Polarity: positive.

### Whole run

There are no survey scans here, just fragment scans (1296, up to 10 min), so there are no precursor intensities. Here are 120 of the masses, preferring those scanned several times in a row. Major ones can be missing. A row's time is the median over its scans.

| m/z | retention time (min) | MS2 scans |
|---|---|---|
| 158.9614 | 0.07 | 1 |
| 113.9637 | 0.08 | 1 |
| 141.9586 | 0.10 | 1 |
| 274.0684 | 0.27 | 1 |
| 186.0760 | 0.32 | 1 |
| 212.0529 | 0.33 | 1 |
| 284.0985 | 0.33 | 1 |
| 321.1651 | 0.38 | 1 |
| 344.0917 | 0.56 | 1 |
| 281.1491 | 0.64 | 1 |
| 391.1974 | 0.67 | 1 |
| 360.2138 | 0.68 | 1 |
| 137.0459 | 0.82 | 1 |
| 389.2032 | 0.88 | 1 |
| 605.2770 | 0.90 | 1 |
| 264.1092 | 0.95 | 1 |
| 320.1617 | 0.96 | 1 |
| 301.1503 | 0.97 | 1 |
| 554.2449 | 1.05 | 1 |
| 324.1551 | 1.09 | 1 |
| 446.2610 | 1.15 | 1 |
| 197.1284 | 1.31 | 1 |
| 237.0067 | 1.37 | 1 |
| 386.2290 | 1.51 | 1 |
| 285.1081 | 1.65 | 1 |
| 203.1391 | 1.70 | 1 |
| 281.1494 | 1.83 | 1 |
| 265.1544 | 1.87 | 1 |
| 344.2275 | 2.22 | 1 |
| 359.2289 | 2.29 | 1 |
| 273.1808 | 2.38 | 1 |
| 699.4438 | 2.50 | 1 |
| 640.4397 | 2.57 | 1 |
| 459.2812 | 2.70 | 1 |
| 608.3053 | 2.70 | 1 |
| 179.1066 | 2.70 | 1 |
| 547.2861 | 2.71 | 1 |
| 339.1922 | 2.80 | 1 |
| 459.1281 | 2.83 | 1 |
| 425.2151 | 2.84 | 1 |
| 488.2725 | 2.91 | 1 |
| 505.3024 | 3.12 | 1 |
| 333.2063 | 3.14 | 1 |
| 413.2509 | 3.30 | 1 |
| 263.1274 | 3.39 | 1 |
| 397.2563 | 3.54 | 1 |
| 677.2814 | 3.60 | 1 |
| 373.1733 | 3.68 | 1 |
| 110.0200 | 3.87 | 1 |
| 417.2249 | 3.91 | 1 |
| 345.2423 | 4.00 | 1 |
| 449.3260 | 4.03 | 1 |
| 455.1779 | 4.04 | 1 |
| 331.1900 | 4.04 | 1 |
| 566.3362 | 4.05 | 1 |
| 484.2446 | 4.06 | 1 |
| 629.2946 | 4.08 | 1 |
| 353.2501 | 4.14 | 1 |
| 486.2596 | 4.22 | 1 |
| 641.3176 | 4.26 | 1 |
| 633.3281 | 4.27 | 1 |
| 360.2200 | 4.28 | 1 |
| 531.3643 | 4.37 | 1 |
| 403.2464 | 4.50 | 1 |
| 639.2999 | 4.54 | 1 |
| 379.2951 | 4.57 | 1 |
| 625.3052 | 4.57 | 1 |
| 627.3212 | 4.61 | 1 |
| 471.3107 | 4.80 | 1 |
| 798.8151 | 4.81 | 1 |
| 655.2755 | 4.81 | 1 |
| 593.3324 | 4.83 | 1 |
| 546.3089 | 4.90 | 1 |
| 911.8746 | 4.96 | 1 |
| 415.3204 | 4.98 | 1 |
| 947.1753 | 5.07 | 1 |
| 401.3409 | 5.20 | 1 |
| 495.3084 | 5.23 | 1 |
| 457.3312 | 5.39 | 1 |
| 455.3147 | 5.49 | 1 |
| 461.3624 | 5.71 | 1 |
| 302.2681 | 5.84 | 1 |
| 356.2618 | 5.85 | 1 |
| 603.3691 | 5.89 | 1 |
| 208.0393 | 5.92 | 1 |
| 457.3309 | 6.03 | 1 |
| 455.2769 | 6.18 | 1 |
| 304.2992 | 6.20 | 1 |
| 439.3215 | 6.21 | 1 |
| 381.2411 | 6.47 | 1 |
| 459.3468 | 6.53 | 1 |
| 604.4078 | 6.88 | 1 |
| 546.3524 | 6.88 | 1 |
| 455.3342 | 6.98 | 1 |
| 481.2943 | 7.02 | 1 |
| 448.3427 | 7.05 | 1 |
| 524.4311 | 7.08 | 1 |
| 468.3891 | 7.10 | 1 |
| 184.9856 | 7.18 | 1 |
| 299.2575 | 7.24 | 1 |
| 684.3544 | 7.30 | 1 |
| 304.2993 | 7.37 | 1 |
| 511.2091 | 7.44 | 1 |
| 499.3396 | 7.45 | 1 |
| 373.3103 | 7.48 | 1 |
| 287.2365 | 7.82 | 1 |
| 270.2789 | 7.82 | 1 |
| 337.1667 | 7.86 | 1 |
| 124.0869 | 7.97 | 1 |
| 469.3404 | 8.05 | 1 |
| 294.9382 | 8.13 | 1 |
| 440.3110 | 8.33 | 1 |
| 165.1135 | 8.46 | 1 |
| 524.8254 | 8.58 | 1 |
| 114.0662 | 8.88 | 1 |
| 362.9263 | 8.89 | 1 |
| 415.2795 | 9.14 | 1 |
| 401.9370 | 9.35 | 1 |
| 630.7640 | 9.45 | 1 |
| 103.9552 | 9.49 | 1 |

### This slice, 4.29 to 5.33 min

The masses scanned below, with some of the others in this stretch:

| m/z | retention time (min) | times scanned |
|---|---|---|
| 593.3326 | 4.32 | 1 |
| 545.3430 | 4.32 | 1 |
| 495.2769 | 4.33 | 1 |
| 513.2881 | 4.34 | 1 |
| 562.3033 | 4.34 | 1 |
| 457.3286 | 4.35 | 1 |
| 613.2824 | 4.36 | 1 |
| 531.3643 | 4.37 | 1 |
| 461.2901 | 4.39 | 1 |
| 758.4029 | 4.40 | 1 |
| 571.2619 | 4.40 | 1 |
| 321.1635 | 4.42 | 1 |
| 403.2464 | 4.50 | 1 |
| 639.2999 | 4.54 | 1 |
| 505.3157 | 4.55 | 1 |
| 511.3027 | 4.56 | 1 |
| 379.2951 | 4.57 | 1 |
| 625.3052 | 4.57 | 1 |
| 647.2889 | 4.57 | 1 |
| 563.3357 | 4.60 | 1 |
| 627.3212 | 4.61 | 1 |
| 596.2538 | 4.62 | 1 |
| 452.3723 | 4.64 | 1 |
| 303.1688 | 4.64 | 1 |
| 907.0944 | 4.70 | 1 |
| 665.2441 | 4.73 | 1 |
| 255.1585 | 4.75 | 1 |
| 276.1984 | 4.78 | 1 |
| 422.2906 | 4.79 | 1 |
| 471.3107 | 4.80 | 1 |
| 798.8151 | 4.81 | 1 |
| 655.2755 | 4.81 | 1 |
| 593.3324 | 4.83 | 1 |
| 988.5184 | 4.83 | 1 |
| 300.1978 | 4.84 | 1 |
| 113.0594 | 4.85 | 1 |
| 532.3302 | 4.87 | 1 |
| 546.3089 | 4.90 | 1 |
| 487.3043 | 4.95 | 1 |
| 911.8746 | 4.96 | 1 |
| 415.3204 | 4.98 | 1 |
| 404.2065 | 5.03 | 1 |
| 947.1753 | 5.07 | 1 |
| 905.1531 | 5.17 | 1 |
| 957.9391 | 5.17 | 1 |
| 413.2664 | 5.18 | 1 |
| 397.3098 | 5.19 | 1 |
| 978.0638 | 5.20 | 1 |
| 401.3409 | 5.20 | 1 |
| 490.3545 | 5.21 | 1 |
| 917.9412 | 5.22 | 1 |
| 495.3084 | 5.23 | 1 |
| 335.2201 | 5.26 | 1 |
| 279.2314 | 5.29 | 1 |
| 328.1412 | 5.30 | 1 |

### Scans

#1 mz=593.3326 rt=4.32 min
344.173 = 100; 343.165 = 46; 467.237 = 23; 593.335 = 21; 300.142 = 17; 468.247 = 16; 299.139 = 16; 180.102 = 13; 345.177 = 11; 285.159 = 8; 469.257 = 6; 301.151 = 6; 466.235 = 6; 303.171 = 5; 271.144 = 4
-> [M+H]+ of C33H44N4O6; best candidate, uncertain: Urobilinogen, CCC1=C(C)C(Cc2[nH]c(Cc3[nH]c(CC4NC(=O)C(C)=C4CC)c(C)c3CCC(=O)O)c(CCC(=O)O)c2C)NC1=O.
Annotated peaks: 593.335: C33H45N4O6+ precursor | 466.235: C26H32N3O5+ | 344.173: C19H24N2O4+• | 343.165: C19H23N2O4+ | 303.171: C17H23N2O3+ | 301.151: C12H21N4O5+ | 300.142: C12H20N4O5+• | 299.139: C17H19N2O3+ | 285.159: C17H21N2O2+ | 271.144: C16H19N2O2+ | 180.102: C10H14NO2+
Ranked candidates for C33H44N4O6 [M+H]+: Urobilinogen, CCC1=C(C)C(Cc2[nH]c(Cc3[nH]c(CC4NC(=O)C(C)=C4CC)c(C)c3CCC(=O)O)c(CCC(=O)O)c2C)NC1=O: 51% | CCC=C(C)C(Cc1[nH]c(C=C2N=C(CC3NC(=O)C(C)=C3CC)C(C)=C2CCC(=O)O)c(CCC(=O)O)c1C)NC=O: 9% | not listed: 40%

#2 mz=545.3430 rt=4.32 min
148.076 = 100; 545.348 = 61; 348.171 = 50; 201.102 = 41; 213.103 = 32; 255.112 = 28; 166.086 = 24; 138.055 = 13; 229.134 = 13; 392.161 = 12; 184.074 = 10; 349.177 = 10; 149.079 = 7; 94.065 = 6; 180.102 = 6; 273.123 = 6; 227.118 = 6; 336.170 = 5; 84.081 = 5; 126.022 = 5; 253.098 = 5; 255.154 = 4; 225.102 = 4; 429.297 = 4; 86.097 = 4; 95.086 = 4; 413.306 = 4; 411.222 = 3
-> Fragments with one fitting formula: 138.055 C7H8NO2+, 94.065 C6H8N+.

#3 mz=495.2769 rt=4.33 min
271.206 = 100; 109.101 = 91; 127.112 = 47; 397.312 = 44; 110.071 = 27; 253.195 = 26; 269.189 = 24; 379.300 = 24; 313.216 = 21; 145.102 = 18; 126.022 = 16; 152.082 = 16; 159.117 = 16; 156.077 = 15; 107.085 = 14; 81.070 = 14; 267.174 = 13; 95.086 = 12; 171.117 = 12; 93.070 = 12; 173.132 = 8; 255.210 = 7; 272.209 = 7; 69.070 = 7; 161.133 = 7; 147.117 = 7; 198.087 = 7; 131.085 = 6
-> Fragments with one fitting formula: 173.132 C13H17+, 171.117 C13H15+, 161.133 C12H17+, 159.117 C12H15+, 156.077 C6H10N3O2+, 152.082 C7H10N3O+, 147.117 C11H15+, 145.102 C11H13+, 131.085 C10H11+, 127.112 C8H15O+, 110.071 C5H8N3+, 109.101 C8H13+, 107.085 C8H11+, 95.086 C7H11+, 93.070 C7H9+, 81.070 C6H9+, 69.070 C5H9+. Often a marker: 110.071 (histidine immonium); isomers are possible.

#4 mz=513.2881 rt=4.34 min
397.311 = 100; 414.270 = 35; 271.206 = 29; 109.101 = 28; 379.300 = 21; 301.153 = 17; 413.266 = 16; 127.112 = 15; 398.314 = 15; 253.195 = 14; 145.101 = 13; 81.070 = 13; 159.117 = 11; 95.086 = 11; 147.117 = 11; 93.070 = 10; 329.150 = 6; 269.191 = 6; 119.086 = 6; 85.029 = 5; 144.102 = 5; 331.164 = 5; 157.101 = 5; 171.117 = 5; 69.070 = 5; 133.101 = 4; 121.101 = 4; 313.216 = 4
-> Best ion formula, uncertain: C27H45O7S+.

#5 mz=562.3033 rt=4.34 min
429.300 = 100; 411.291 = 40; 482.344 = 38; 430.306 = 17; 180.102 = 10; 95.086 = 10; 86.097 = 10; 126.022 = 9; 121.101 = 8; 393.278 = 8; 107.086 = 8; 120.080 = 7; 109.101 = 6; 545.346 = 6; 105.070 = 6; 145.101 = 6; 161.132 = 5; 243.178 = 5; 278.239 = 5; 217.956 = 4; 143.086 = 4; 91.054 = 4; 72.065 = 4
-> Best ion formula, uncertain: C27H48NO9S+.

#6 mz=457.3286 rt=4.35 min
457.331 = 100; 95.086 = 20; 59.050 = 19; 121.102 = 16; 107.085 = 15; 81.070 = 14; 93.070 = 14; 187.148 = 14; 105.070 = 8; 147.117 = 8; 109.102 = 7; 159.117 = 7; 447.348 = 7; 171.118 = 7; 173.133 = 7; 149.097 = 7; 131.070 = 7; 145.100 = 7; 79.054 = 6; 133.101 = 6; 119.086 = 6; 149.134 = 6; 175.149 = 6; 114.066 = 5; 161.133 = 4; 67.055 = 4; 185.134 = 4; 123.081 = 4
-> Fragments with one fitting formula: 173.133 C13H17+, 171.118 C13H15+, 161.133 C12H17+, 159.117 C12H15+, 149.097 C10H13O+, 147.117 C11H15+, 133.101 C10H13+, 131.070 C6H11O3+, 123.081 C8H11O+, 121.102 C9H13+, 119.086 C9H11+, 114.066 C4H8N3O+, 109.102 C8H13+, 107.085 C8H11+, 105.070 C8H9+, 95.086 C7H11+, 93.070 C7H9+, 81.070 C6H9+, 79.054 C6H7+, 67.055 C5H7+, 59.050 C3H7O+. Ranked ion formulas (unconfirmed): C24H45N2O6+ 0.16.

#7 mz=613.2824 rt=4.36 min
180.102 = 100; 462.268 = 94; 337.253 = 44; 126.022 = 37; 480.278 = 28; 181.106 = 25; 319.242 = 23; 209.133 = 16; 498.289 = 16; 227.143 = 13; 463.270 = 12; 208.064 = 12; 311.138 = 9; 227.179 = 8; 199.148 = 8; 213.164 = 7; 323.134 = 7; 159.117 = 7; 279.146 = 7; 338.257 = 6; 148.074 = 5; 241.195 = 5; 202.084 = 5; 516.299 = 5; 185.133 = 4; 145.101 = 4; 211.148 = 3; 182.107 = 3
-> [M+NH4]+ of C26H45NO10S2; a weak lead is 3-Sulfocholyltaurine, CC(CCC(=O)NCCS(=O)(=O)O)C1CCC2C3C(O)CC4CC(OS(=O)(=O)O)CCC4(C)C3CC(O)C12C or something close to it.
Annotated peaks: 516.299: C26H46NO7S+ | 279.146: C13H27O2S2+ | 241.195: C18H25+ | 227.179: C17H23+ | 227.143: C16H19O+ | 213.164: C16H21+ | 208.064: C7H14NO4S+ | 199.148: C15H19+ | 180.102: C10H14NO2+ | 159.117: C12H15+ | 126.022: C2H8NO3S+
Ranked candidates for C26H45NO10S2 [M+NH4]+: 3-Sulfocholyltaurine, CC(CCC(=O)NCCS(=O)(=O)O)C1CCC2C3C(O)CC4CC(OS(=O)(=O)O)CCC4(C)C3CC(O)C12C: 13% | CC(CCC(=O)NCCS(=O)(=O)O)C1CCC2C3C(OS(=O)(=O)O)CC4CC(O)CCC4(C)C3CC(O)C12C: 6% | CC(CCC(=O)NCCS(=O)(=O)O)C1CCC2C3C(OS(=O)(=O)O)C(O)C4CC(O)CCC4(C)C3CCC12C: 4% | not listed: 77%

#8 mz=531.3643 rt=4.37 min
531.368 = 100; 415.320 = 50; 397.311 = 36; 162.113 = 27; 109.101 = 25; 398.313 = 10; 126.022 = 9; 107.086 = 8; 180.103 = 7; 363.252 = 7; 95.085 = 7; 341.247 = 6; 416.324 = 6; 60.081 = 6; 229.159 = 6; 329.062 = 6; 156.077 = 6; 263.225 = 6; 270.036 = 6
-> Fragments with one fitting formula: 162.113 C7H16NO3+, 109.101 C8H13+, 107.086 C8H11+, 95.085 C7H11+, 60.081 C3H10N+.

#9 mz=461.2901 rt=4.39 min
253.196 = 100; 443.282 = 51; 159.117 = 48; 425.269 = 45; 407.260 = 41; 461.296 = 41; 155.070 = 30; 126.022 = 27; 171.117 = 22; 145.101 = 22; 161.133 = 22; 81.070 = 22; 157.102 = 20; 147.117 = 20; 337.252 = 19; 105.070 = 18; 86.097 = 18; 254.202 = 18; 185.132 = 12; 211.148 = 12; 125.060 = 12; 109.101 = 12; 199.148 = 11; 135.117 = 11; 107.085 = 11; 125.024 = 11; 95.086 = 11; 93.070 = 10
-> Neutral losses: 2 H2O to 425.269, 3 H2O to 407.260. Fragments with one fitting formula: 171.117 C13H15+, 161.133 C12H17+, 159.117 C12H15+, 157.102 C12H13+, 155.070 C8H11O3+, 147.117 C11H15+, 145.101 C11H13+, 135.117 C10H15+, 125.060 C7H9O2+, 125.024 C6H5O3+, 109.101 C8H13+, 107.085 C8H11+, 105.070 C8H9+, 95.086 C7H11+, 93.070 C7H9+, 86.097 C5H12N+, 81.070 C6H9+. Often a marker: 86.097 (leucine or isoleucine immonium); isomers are possible.

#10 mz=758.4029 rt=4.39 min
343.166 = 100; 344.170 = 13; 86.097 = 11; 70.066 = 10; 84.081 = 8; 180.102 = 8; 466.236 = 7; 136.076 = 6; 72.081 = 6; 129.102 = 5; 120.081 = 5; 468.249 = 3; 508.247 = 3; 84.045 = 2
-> Best ion formula, uncertain: C44H52N7O5+.
Annotated peaks: 180.102: C10H14NO2+ | 136.076: C8H10NO+ | 129.102: C6H13N2O+ | 120.081: C8H10N+ | 86.097: C5H12N+ | 84.081: C5H10N+ | 72.081: C4H10N+ | 70.066: C4H8N+

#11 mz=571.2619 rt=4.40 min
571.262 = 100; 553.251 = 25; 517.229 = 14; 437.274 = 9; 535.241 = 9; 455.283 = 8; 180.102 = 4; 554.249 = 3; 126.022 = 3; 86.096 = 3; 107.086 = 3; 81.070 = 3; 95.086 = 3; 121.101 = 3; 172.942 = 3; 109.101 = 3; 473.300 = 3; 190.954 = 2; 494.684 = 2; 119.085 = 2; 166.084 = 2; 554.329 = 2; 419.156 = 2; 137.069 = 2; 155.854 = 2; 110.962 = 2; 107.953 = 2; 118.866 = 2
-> Neutral losses: H2O to 553.251, 2 H2O to 535.241, 3 H2O to 517.229. Fragments with one fitting formula: 121.101 C9H13+, 119.085 C9H11+, 109.101 C8H13+, 107.086 C8H11+, 95.086 C7H11+, 86.096 C5H12N+, 81.070 C6H9+.

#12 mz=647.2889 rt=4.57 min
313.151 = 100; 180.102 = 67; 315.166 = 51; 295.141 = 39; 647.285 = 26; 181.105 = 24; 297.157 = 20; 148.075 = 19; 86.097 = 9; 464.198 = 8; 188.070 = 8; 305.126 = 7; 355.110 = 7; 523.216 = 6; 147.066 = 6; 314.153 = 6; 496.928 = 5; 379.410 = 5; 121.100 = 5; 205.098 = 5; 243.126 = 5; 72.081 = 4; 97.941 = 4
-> C33H44N4NaO6S+; most likely C33H44N4O6S as [M+Na]+. No structure assigned. This ion alone may not settle the call.
Annotated peaks: 647.285: C33H44N4NaO6S+ precursor | 315.166: C13H23N4O5+ | 205.098: C11H13N2O2+ | 180.102: C10H14NO2+ | 147.066: C6H11O4+ | 86.097: C5H12N+ | 72.081: C4H10N+

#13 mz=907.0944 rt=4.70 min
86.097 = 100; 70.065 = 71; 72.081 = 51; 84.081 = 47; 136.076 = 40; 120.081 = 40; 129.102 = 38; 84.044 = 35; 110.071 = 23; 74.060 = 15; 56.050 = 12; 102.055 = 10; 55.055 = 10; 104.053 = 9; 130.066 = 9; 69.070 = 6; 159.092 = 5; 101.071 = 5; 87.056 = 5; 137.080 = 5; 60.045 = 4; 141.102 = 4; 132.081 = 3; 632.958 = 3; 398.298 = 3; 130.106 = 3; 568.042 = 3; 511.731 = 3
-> Fragments with one fitting formula: 159.092 C10H11N2+, 136.076 C8H10NO+, 130.066 C9H8N+, 129.102 C6H13N2O+, 120.081 C8H10N+, 110.071 C5H8N3+, 102.055 C4H8NO2+, 101.071 C4H9N2O+, 86.097 C5H12N+, 84.081 C5H10N+, 84.044 C4H6NO+, 74.060 C3H8NO+, 72.081 C4H10N+, 70.065 C4H8N+, 69.070 C5H9+, 56.050 C3H6N+, 55.055 C4H7+. Often a marker: 136.076 (tyrosine immonium), 120.081 (phenylalanine immonium), 110.071 (histidine immonium); isomers are possible.

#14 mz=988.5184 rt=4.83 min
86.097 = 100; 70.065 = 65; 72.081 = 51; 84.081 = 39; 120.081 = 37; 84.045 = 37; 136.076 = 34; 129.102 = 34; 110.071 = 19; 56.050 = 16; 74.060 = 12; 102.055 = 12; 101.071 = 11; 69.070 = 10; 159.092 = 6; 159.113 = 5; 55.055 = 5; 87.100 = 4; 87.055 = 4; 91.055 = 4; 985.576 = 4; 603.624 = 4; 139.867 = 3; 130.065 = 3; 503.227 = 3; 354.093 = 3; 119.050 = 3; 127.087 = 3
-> Fragments with one fitting formula: 159.092 C10H11N2+, 136.076 C8H10NO+, 120.081 C8H10N+, 110.071 C5H8N3+, 102.055 C4H8NO2+, 101.071 C4H9N2O+, 86.097 C5H12N+, 84.081 C5H10N+, 84.045 C4H6NO+, 74.060 C3H8NO+, 72.081 C4H10N+, 70.065 C4H8N+, 69.070 C5H9+, 56.050 C3H6N+. Often a marker: 136.076 (tyrosine immonium), 120.081 (phenylalanine immonium), 110.071 (histidine immonium); isomers are possible.

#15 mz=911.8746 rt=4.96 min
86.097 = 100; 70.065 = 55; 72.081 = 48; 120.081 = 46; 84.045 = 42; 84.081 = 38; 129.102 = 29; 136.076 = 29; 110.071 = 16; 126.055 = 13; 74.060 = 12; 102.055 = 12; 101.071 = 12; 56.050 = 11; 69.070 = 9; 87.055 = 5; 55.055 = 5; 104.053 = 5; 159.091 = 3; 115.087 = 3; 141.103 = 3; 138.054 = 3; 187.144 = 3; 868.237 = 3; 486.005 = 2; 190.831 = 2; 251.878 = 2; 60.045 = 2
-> Fragments with one fitting formula: 136.076 C8H10NO+, 120.081 C8H10N+, 110.071 C5H8N3+, 102.055 C4H8NO2+, 101.071 C4H9N2O+, 87.055 C3H7N2O+, 86.097 C5H12N+, 84.081 C5H10N+, 84.045 C4H6NO+, 74.060 C3H8NO+, 72.081 C4H10N+, 70.065 C4H8N+, 69.070 C5H9+, 56.050 C3H6N+, 55.055 C4H7+. Often a marker: 136.076 (tyrosine immonium), 120.081 (phenylalanine immonium), 110.071 (histidine immonium); isomers are possible.

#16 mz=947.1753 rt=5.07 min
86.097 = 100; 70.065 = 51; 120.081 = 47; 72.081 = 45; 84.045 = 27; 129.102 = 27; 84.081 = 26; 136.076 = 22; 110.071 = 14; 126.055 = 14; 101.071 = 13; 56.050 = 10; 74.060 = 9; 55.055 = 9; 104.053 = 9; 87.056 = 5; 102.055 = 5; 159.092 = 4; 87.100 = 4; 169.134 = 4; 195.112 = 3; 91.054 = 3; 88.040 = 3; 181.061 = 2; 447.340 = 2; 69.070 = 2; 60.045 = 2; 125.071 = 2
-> Fragments with one fitting formula: 129.102 C6H13N2O+, 126.055 C6H8NO2+, 120.081 C8H10N+, 110.071 C5H8N3+, 101.071 C4H9N2O+, 86.097 C5H12N+, 84.081 C5H10N+, 84.045 C4H6NO+, 74.060 C3H8NO+, 72.081 C4H10N+, 70.065 C4H8N+, 56.050 C3H6N+, 55.055 C4H7+. Often a marker: 120.081 (phenylalanine immonium), 86.097 (leucine or isoleucine immonium), 84.081 (lysine or pipecolate immonium); isomers are possible.

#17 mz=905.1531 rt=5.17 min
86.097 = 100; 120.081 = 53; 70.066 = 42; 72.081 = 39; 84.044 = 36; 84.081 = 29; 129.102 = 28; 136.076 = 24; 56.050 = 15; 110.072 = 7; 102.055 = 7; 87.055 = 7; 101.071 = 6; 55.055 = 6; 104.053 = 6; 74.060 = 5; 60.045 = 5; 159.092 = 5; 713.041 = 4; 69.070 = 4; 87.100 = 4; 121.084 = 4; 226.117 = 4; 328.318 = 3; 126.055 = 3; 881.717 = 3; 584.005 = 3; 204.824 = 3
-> Fragments with one fitting formula: 136.076 C8H10NO+, 129.102 C6H13N2O+, 120.081 C8H10N+, 110.072 C5H8N3+, 102.055 C4H8NO2+, 101.071 C4H9N2O+, 87.055 C3H7N2O+, 86.097 C5H12N+, 84.081 C5H10N+, 84.044 C4H6NO+, 72.081 C4H10N+, 70.066 C4H8N+, 56.050 C3H6N+, 55.055 C4H7+. Often a marker: 136.076 (tyrosine immonium), 120.081 (phenylalanine immonium), 86.097 (leucine or isoleucine immonium); isomers are possible.

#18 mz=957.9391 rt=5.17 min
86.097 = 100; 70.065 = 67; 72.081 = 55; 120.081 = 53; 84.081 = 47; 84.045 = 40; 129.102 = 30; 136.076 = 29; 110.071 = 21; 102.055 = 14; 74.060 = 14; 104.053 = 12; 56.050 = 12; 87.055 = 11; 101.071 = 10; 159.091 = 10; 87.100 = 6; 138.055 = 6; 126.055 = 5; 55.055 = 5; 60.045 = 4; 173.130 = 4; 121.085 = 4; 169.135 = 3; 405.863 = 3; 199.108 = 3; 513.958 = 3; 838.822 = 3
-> Fragments with one fitting formula: 159.091 C10H11N2+, 138.055 C7H8NO2+, 136.076 C8H10NO+, 129.102 C6H13N2O+, 120.081 C8H10N+, 110.071 C5H8N3+, 102.055 C4H8NO2+, 101.071 C4H9N2O+, 87.055 C3H7N2O+, 86.097 C5H12N+, 84.081 C5H10N+, 84.045 C4H6NO+, 74.060 C3H8NO+, 72.081 C4H10N+, 70.065 C4H8N+, 56.050 C3H6N+. Often a marker: 136.076 (tyrosine immonium), 120.081 (phenylalanine immonium), 110.071 (histidine immonium); isomers are possible.

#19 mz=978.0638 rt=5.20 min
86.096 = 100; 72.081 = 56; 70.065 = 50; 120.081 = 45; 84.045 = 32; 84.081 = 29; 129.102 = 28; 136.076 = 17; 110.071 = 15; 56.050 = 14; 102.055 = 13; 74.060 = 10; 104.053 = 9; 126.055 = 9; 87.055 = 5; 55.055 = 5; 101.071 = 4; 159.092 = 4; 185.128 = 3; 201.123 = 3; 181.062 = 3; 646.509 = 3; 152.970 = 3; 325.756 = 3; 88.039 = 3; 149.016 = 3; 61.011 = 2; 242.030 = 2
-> Fragments with one fitting formula: 136.076 C8H10NO+, 129.102 C6H13N2O+, 126.055 C6H8NO2+, 120.081 C8H10N+, 110.071 C5H8N3+, 102.055 C4H8NO2+, 87.055 C3H7N2O+, 86.096 C5H12N+, 84.081 C5H10N+, 84.045 C4H6NO+, 74.060 C3H8NO+, 72.081 C4H10N+, 70.065 C4H8N+, 56.050 C3H6N+, 55.055 C4H7+. Often a marker: 136.076 (tyrosine immonium), 120.081 (phenylalanine immonium), 110.071 (histidine immonium); isomers are possible.

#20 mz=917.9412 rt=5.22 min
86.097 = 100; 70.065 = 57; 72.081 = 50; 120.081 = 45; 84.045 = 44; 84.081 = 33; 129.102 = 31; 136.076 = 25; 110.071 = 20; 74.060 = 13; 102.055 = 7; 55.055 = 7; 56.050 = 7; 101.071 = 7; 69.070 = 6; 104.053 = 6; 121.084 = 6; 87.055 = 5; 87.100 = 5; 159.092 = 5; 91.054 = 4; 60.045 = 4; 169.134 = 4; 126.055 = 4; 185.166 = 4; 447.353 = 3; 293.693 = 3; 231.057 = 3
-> Fragments with one fitting formula: 120.081 C8H10N+, 110.071 C5H8N3+, 102.055 C4H8NO2+, 101.071 C4H9N2O+, 87.055 C3H7N2O+, 86.097 C5H12N+, 84.081 C5H10N+, 84.045 C4H6NO+, 74.060 C3H8NO+, 72.081 C4H10N+, 70.065 C4H8N+, 69.070 C5H9+, 56.050 C3H6N+, 55.055 C4H7+. Often a marker: 120.081 (phenylalanine immonium), 110.071 (histidine immonium), 86.097 (leucine or isoleucine immonium); isomers are possible.

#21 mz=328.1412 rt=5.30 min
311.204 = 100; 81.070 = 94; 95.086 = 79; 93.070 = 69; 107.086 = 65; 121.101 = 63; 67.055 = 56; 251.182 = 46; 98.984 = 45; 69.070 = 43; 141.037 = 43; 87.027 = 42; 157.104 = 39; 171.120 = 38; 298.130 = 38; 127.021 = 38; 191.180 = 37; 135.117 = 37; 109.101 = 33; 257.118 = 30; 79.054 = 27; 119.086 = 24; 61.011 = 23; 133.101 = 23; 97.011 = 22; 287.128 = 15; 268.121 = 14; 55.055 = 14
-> Neutral losses: CH2O to 298.130, C2H4O2 to 268.121. Fragments with one fitting formula: 135.117 C10H15+, 133.101 C10H13+, 121.101 C9H13+, 119.086 C9H11+, 109.101 C8H13+, 107.086 C8H11+, 95.086 C7H11+, 93.070 C7H9+, 81.070 C6H9+, 79.054 C6H7+, 69.070 C5H9+, 67.055 C5H7+, 55.055 C4H7+.

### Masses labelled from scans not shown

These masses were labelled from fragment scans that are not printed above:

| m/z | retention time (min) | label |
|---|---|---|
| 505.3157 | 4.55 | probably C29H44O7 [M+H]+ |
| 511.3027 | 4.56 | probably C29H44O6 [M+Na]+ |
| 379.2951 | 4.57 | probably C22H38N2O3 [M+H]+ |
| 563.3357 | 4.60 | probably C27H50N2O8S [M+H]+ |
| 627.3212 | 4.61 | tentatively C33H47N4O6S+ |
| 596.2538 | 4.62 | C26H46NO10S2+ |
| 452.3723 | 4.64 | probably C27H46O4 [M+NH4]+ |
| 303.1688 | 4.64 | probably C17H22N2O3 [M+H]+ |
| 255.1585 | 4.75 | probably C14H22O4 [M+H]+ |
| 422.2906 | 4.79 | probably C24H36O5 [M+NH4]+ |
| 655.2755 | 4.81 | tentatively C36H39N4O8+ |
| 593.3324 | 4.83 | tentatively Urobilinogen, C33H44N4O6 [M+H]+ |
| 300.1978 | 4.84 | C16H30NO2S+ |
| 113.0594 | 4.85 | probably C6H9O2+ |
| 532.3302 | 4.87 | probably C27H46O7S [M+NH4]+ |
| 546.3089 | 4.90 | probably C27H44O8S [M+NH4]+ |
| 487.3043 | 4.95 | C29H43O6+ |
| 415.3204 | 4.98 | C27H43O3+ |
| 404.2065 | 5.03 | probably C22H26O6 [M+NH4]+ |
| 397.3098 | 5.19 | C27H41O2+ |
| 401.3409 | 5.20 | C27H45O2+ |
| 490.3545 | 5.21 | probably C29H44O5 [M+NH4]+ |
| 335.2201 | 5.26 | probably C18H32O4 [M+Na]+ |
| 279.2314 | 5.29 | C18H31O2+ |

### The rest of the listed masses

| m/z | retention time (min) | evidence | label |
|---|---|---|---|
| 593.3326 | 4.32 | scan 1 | tentatively Urobilinogen, C33H44N4O6 [M+H]+ |
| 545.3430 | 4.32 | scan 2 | unlabelled |
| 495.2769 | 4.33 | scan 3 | unlabelled |
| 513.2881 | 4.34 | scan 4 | tentatively C27H45O7S+ |
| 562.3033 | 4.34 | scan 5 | tentatively C27H48NO9S+ |
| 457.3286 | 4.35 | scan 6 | unlabelled |
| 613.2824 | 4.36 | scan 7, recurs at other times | tentatively 3-Sulfocholyltaurine or an isomer, C26H45NO10S2 [M+NH4]+ (perhaps background, or a peak's tail) |
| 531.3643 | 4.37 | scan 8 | unlabelled |
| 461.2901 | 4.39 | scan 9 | unlabelled |
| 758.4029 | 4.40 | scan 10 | tentatively C44H52N7O5+ |
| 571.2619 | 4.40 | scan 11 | unlabelled |
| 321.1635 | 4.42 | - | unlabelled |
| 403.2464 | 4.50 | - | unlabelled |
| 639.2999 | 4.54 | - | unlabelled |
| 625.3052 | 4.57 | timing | probably [M+H]+ of the molecule that gives 647.2889 (C33H44N4O6S) |
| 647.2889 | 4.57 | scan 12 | probably C33H44N4O6S [M+Na]+ |
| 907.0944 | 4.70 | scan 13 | unlabelled |
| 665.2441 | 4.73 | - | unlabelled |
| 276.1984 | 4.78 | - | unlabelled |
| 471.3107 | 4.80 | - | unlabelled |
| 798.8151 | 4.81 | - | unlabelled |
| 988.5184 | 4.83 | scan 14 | unlabelled |
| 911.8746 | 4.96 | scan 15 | unlabelled |
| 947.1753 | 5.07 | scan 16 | unlabelled |
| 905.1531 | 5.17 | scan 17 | unlabelled |
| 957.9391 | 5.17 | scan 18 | unlabelled |
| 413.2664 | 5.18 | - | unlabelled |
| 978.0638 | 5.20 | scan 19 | unlabelled |
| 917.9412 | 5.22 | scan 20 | unlabelled |
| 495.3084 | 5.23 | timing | probably [M+Na]+ of the molecule that gives 490.3545 (C29H44O5) |
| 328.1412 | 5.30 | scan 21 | unlabelled |

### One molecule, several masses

- At 4.57 min, 2 masses probably come from one molecule, C33H44N4O6S: 647.2889 [M+Na]+ and 625.3052 [M+H]+.
- At 5.21 min, 2 masses probably come from one molecule, C29H44O5: 490.3545 [M+NH4]+ and 495.3084 [M+Na]+.